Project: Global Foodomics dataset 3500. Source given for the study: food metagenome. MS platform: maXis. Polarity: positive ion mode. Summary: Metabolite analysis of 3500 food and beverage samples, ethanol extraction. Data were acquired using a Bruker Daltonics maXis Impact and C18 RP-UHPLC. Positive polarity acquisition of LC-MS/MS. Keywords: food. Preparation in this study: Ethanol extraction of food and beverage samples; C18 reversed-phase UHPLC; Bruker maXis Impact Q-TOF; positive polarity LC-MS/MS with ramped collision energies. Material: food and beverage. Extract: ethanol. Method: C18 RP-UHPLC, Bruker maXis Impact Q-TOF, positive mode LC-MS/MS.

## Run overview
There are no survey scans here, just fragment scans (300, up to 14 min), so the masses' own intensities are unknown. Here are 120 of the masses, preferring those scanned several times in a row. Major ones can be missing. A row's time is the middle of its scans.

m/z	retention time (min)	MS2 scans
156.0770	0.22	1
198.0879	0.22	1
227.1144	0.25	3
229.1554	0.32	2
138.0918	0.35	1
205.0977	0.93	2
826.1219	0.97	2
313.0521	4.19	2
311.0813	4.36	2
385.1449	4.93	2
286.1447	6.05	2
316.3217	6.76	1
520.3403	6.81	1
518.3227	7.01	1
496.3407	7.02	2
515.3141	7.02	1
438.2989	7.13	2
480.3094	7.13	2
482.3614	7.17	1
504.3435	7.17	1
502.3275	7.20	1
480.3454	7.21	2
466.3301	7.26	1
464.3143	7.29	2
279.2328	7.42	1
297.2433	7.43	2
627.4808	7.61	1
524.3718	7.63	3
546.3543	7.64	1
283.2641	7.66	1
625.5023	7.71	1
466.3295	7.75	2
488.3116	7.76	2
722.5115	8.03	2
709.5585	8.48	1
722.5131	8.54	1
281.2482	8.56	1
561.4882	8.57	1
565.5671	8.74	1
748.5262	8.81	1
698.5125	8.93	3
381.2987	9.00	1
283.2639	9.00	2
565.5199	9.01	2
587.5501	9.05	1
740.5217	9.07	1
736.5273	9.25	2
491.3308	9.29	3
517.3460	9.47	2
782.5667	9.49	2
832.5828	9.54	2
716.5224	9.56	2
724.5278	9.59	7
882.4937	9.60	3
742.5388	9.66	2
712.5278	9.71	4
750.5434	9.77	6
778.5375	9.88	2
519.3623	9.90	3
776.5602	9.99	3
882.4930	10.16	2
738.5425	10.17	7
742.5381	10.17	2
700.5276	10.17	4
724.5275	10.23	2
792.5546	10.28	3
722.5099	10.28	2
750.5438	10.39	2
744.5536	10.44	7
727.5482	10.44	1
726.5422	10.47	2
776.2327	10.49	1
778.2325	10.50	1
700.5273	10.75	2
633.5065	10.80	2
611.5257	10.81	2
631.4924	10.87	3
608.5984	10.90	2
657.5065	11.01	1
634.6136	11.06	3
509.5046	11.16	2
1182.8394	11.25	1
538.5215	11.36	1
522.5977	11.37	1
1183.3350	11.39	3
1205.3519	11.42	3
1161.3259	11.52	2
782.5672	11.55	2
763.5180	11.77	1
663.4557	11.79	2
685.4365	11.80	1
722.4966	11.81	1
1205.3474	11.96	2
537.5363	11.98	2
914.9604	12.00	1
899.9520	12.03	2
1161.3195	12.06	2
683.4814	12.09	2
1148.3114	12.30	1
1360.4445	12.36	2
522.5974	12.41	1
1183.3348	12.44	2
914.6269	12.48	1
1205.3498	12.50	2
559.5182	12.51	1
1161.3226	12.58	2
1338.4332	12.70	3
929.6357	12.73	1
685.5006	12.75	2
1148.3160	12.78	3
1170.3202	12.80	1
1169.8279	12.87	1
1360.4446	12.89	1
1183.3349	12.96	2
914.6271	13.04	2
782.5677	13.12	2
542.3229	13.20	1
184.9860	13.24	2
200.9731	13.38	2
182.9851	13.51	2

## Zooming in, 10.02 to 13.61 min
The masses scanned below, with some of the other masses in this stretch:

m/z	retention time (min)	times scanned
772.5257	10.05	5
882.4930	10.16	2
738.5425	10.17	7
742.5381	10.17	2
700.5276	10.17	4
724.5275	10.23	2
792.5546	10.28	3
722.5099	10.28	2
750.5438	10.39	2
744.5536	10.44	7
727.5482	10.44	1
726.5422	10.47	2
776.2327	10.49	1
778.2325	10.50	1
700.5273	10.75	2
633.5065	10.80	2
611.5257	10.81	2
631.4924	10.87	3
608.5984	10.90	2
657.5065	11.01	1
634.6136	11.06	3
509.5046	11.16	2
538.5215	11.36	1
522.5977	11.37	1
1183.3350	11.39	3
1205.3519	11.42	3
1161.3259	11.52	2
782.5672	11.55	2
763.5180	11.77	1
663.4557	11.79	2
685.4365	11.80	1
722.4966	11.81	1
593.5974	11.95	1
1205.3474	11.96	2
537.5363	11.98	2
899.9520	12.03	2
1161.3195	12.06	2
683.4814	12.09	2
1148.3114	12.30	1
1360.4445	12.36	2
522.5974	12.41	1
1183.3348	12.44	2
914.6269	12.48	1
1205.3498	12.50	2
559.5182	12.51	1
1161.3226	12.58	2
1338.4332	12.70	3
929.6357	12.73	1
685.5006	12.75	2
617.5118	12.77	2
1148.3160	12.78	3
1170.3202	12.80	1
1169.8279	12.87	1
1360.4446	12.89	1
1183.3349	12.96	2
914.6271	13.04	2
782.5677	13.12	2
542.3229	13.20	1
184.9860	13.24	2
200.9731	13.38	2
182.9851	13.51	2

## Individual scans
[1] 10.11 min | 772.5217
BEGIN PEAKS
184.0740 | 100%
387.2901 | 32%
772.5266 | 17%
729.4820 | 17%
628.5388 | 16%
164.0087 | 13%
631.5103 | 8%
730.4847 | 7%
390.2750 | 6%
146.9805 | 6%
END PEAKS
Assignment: Best ion formula, uncertain: C43H76NNaO7P+. Class: Glycerophospholipids.
Annotated peaks: m/z 772.5266 precursor; m/z 729.4820 C41H71NaO7P+ (C2H5N lost); m/z 390.2750 C18H42NNaO4P+; m/z 387.2901 C25H39O3+; m/z 164.0087 C2H8NNaO4P+

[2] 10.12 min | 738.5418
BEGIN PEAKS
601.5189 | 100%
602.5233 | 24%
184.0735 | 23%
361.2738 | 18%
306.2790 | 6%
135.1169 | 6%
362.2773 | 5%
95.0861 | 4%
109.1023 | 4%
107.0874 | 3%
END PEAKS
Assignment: Best ion formula, uncertain: C42H77NO7P+.
Annotated peaks: m/z 601.5189 C39H69O4+ (C3H8NO3P lost); m/z 361.2738 C23H37O3+; m/z 306.2790 C20H36NO+; m/z 184.0735 C5H15NO4P+; m/z 135.1169 C10H15+

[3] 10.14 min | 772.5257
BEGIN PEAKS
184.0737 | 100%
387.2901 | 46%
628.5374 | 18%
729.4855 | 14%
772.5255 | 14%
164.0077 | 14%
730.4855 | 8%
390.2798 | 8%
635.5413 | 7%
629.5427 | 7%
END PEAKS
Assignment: Best ion formula, uncertain: C43H76NNaO7P+.
Annotated peaks: m/z 772.5255 precursor; m/z 729.4855 C41H71NaO7P+ (C2H5N lost); m/z 635.5413 C41H72NaO3+ (C2H4NO4P lost); m/z 390.2798 C27H36NO+; m/z 387.2901 C25H39O3+; m/z 164.0077 C6H5NaO4+•

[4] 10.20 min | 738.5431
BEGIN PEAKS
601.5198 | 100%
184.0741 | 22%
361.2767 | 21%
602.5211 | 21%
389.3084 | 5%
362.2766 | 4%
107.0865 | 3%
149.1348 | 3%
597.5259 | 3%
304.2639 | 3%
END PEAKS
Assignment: Best ion formula, uncertain: C42H77NO7P+.
Annotated peaks: m/z 601.5198 C39H69O4+ (C3H8NO3P lost); m/z 184.0741 C5H15NO4P+

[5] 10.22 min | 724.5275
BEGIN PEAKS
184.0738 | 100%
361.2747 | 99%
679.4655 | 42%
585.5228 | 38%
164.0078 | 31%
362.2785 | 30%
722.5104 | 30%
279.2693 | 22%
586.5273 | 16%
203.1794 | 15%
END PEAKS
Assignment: The ion is C41H75NO7P+. Class: Glycerophospholipids. This scan alone may not settle the call.
Annotated peaks: m/z 361.2747 C23H37O3+; m/z 279.2693 C19H35O+; m/z 203.1794 C15H23+; m/z 184.0738 C5H15NO4P+

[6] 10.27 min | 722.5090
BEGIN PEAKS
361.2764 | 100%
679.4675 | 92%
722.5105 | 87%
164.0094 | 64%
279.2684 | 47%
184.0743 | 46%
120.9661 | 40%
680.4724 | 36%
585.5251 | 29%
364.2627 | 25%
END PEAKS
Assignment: Best ion formula, uncertain: C39H74NNaO7P+.
Annotated peaks: m/z 722.5105 precursor; m/z 679.4675 C37H69NaO7P+ (C2H5N lost); m/z 585.5251 C37H70NaO3+ (C2H4NO4P lost); m/z 361.2764 C23H37O3+; m/z 279.2684 C19H35O+; m/z 164.0094 C2H8NNaO4P+

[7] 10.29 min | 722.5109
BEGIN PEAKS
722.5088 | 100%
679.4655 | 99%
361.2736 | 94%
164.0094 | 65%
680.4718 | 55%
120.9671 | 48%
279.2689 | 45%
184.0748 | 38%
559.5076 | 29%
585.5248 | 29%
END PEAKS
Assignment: Best ion formula, uncertain: C39H74NNaO7P+. Class: Glycerophospholipids.
Annotated peaks: m/z 722.5088 precursor; m/z 585.5248 C37H70NaO3+ (C2H4NO4P lost); m/z 279.2689 C19H35O+; m/z 164.0094 C2H8NNaO4P+

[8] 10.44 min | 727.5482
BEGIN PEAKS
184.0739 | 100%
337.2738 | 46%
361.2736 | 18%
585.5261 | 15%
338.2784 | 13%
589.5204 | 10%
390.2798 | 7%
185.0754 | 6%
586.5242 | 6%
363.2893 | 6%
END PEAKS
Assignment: The ion is C41H77NO7P+. The selected precursor is its M+1 isotope peak.

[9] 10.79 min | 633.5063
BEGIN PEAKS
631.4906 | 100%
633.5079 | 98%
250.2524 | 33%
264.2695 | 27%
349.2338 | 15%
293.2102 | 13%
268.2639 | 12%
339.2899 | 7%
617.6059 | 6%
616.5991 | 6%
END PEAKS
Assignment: The ion is C37H70NaO6+. This scan alone may not settle the call.

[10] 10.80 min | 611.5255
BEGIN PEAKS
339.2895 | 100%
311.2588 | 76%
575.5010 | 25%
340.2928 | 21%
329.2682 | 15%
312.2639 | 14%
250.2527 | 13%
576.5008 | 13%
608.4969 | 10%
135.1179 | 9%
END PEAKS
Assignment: Best ion formula, uncertain: C37H71O6+.
Annotated peaks: m/z 339.2895 C21H39O3+; m/z 329.2682 C19H37O4+; m/z 311.2588 C19H35O3+; m/z 135.1179 C10H15+

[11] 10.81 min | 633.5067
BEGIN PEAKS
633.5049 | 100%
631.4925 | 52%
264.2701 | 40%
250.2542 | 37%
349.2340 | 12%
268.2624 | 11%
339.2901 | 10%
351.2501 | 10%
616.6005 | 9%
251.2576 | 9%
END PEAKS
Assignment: Candidate ion formulas, none certain: C34H69N2O8+, score 0.53. If C34H69N2O8+: assigned ions: 351.2501 C16H35N2O6+, 349.2340 C16H33N2O6+, 339.2901 C21H39O3+, 264.2701 C18H34N+, 250.2542 C17H32N+. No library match.

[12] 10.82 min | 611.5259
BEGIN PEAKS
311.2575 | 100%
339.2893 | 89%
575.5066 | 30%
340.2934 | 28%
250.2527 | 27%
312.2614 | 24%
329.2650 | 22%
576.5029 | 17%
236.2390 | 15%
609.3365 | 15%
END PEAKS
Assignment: Best ion formula, uncertain: C37H71O6+.

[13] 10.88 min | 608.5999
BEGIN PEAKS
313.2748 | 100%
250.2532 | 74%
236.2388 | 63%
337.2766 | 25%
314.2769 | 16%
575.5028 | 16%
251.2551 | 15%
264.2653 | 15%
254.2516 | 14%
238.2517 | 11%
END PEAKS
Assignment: Likely the lipid Cer 39:1;O2 (C39H77NO3, [M+H]+).
Annotated peaks: m/z 313.2748 C19H37O3+; m/z 250.2532 C17H32N+; m/z 236.2388 C16H30N+

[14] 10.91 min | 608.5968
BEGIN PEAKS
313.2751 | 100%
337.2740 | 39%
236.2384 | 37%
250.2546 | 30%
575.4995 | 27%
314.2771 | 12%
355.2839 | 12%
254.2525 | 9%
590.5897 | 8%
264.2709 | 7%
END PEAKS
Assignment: Likely the lipid Cer 39:1;O2 (C39H77NO3, [M+H]+).
Annotated peaks: m/z 590.5897 C39H76NO2+ (H2O lost); m/z 313.2751 C19H37O3+; m/z 250.2546 C17H32N+; m/z 236.2384 C16H30N+

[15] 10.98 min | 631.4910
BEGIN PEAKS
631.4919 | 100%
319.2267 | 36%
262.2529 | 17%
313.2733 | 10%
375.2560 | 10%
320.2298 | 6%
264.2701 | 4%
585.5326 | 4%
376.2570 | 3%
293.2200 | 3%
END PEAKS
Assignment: Best ion formula, uncertain: C37H68NaO6+.
Annotated peaks: m/z 631.4919 precursor; m/z 313.2733 C19H37O3+

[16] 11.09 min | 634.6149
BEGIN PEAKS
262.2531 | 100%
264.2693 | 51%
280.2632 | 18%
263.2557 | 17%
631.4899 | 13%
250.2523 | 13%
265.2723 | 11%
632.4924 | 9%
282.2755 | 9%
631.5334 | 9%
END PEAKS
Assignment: Candidate ion formulas, none certain: C41H80NO3+, score 0.92. Top candidate: [M+H]+ of C41H79NO3. If C41H80NO3+: assigned ions: 280.2632 C18H34NO+, 264.2693 C18H34N+, 262.2531 C18H32N+. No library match.

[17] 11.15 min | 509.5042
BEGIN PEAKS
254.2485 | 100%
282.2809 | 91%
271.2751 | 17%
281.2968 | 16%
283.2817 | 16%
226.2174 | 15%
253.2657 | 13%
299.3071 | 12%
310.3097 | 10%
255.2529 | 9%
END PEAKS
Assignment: [M+H]+ of C32H64N2O2; a weak lead is N-[2-(tetradecanoylamino)ethyl]hexadecanamide, CCCCCCCCCCCCCCCC(=O)NCCNC(=O)CCCCCCCCCCCCC or something close to it. Class: Fatty Acyls.
Annotated peaks: m/z 299.3071 C18H39N2O+; m/z 282.2809 C18H36NO+; m/z 281.2968 C18H37N2+; m/z 271.2751 C16H35N2O+; m/z 254.2485 C16H32NO+; m/z 253.2657 C16H33N2+; m/z 226.2174 C14H28NO+

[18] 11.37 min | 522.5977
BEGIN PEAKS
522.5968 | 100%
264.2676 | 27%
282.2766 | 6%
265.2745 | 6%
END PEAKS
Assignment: Best ion formula, uncertain: C36H76N+. This scan alone may not settle the call.

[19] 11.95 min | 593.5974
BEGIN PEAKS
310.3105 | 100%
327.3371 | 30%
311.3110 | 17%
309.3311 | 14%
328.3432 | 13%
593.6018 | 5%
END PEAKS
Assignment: Likely CCCCCCCCCCCCCCCCCC(=O)NCCNC(=O)CCCCCCCCCCCCCCCCC or a close isomer (C38H76N2O2, [M+H]+).
Annotated peaks: m/z 593.6018 precursor; m/z 327.3371 C20H43N2O+; m/z 310.3105 C20H40NO+

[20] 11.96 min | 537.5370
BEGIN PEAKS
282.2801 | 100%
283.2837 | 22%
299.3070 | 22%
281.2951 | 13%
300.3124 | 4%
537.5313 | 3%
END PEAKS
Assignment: [M+H]+ of C34H68N2O2; a weak lead is N-[2-(hexadecanoylamino)ethyl]hexadecanamide, CCCCCCCCCCCCCCCC(=O)NCCNC(=O)CCCCCCCCCCCCCCC or something close to it.
Annotated peaks: m/z 537.5313 precursor; m/z 299.3070 C18H39N2O+; m/z 282.2801 C18H36NO+; m/z 281.2951 C18H37N2+

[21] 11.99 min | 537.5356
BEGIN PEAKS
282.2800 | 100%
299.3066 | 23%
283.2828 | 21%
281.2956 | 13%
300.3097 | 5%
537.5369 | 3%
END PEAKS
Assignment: [M+H]+ of C34H68N2O2; a weak lead is N-[2-(hexadecanoylamino)ethyl]hexadecanamide, CCCCCCCCCCCCCCCC(=O)NCCNC(=O)CCCCCCCCCCCCCCC or something close to it. Class: Fatty Acyls.
Annotated peaks: m/z 537.5369 precursor; m/z 299.3066 C18H39N2O+; m/z 282.2800 C18H36NO+; m/z 281.2956 C18H37N2+

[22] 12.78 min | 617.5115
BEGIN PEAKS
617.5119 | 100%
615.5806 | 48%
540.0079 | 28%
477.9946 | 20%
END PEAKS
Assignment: Likely inorganic or metal-containing ion. This scan alone may not settle the call.

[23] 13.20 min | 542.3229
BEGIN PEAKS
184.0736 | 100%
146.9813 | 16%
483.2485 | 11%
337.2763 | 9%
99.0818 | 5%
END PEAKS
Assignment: Best ion formula, uncertain: C26H50NNaO7P+. Class: Glycerophospholipids.
Annotated peaks: m/z 483.2485 C23H41NaO7P+ (C3H9N lost); m/z 146.9813 C2H5NaO4P+

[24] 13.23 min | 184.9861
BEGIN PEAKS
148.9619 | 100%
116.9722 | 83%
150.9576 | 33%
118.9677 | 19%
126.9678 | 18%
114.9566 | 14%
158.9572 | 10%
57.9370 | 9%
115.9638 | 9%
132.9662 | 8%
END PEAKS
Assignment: Likely inorganic or metal-containing ion.

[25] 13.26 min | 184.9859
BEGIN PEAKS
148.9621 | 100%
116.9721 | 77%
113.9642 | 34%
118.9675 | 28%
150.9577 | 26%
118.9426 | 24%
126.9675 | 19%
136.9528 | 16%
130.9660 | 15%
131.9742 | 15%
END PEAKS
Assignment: Likely inorganic or metal-containing ion.

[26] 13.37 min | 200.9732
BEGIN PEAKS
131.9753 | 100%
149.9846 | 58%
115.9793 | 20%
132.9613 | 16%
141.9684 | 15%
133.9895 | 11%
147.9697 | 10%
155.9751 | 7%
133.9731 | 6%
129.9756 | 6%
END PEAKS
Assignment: Likely inorganic or metal-containing ion.

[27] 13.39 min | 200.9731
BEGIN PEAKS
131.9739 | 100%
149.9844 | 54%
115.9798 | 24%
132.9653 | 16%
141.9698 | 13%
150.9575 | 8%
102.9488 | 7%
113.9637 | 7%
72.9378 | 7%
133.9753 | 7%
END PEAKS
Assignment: Likely inorganic or metal-containing ion.

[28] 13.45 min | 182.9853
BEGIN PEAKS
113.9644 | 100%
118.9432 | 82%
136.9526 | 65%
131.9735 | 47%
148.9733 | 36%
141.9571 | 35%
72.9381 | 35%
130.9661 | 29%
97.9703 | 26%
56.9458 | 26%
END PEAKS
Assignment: Likely inorganic or metal-containing ion.

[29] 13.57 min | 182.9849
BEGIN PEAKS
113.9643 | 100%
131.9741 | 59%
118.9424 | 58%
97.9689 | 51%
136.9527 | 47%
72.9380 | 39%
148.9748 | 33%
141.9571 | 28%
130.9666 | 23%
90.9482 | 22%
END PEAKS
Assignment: Likely inorganic or metal-containing ion.

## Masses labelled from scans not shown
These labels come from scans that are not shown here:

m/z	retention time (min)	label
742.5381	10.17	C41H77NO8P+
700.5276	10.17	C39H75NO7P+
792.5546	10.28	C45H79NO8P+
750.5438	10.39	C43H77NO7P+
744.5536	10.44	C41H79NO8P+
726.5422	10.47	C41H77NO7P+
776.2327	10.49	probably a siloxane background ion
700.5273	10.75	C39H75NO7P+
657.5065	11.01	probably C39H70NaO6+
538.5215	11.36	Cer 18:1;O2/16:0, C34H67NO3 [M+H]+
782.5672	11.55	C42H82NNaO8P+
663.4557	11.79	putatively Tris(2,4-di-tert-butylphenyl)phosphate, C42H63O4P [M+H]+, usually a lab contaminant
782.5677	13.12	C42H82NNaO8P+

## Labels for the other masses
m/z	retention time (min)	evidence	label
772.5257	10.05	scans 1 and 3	tentatively C43H76NNaO7P+
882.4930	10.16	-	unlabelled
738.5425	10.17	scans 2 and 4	tentatively C42H77NO7P+
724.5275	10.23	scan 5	probably C41H75NO7P+
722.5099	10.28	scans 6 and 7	tentatively C39H74NNaO7P+
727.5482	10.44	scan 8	perhaps an isotope peak of C41H77NO7P+
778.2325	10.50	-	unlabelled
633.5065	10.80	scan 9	probably C37H70NaO6+
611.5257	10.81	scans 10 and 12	tentatively C37H71O6+
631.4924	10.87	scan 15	tentatively C37H68NaO6+
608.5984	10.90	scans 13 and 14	likely Cer 39:1;O2, C39H77NO3 [M+H]+
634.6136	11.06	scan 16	unlabelled
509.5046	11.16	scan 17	tentatively N-[2-(tetradecanoylamino)ethyl]hexadecanamide or an isomer, C32H64N2O2 [M+H]+, usually a lab contaminant
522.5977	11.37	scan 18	tentatively C36H76N+
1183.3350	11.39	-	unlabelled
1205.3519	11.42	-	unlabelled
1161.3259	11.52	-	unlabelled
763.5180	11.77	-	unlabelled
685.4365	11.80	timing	probably [M+Na]+ of the molecule that gives 663.4557 (putatively Tris(2,4-di-tert-butylphenyl)phosphate), usually a lab contaminant
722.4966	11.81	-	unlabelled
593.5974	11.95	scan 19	likely CCCCCCCCCCCCCCCCCC(=O)NCCNC(=O)CCCCCCCCCCCCCCCCC or an isomer, C38H76N2O2 [M+H]+, usually a lab contaminant
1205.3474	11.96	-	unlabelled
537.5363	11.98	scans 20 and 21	tentatively N-[2-(hexadecanoylamino)ethyl]hexadecanamide or an isomer, C34H68N2O2 [M+H]+, usually a lab contaminant
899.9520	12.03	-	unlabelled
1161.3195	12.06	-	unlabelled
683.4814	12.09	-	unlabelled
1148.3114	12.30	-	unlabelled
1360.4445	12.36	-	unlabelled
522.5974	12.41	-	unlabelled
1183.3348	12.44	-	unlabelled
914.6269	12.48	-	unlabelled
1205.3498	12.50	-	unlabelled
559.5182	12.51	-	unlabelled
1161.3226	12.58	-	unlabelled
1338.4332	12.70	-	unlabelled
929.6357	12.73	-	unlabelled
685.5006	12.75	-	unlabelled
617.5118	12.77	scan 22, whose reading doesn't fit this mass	unlabelled
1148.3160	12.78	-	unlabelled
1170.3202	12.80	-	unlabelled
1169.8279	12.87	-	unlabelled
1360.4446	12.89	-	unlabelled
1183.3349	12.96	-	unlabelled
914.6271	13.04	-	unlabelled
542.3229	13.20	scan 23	tentatively C26H50NNaO7P+
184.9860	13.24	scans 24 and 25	probably an inorganic or metal-containing ion
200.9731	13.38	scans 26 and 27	probably an inorganic or metal-containing ion
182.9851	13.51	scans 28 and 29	probably an inorganic or metal-containing ion

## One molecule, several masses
- At 11.79 min, 2 masses probably come from one molecule, putatively Tris(2,4-di-tert-butylphenyl)phosphate (C42H63O4P), usually a lab contaminant: 663.4557 [M+H]+ and 685.4365 [M+Na]+.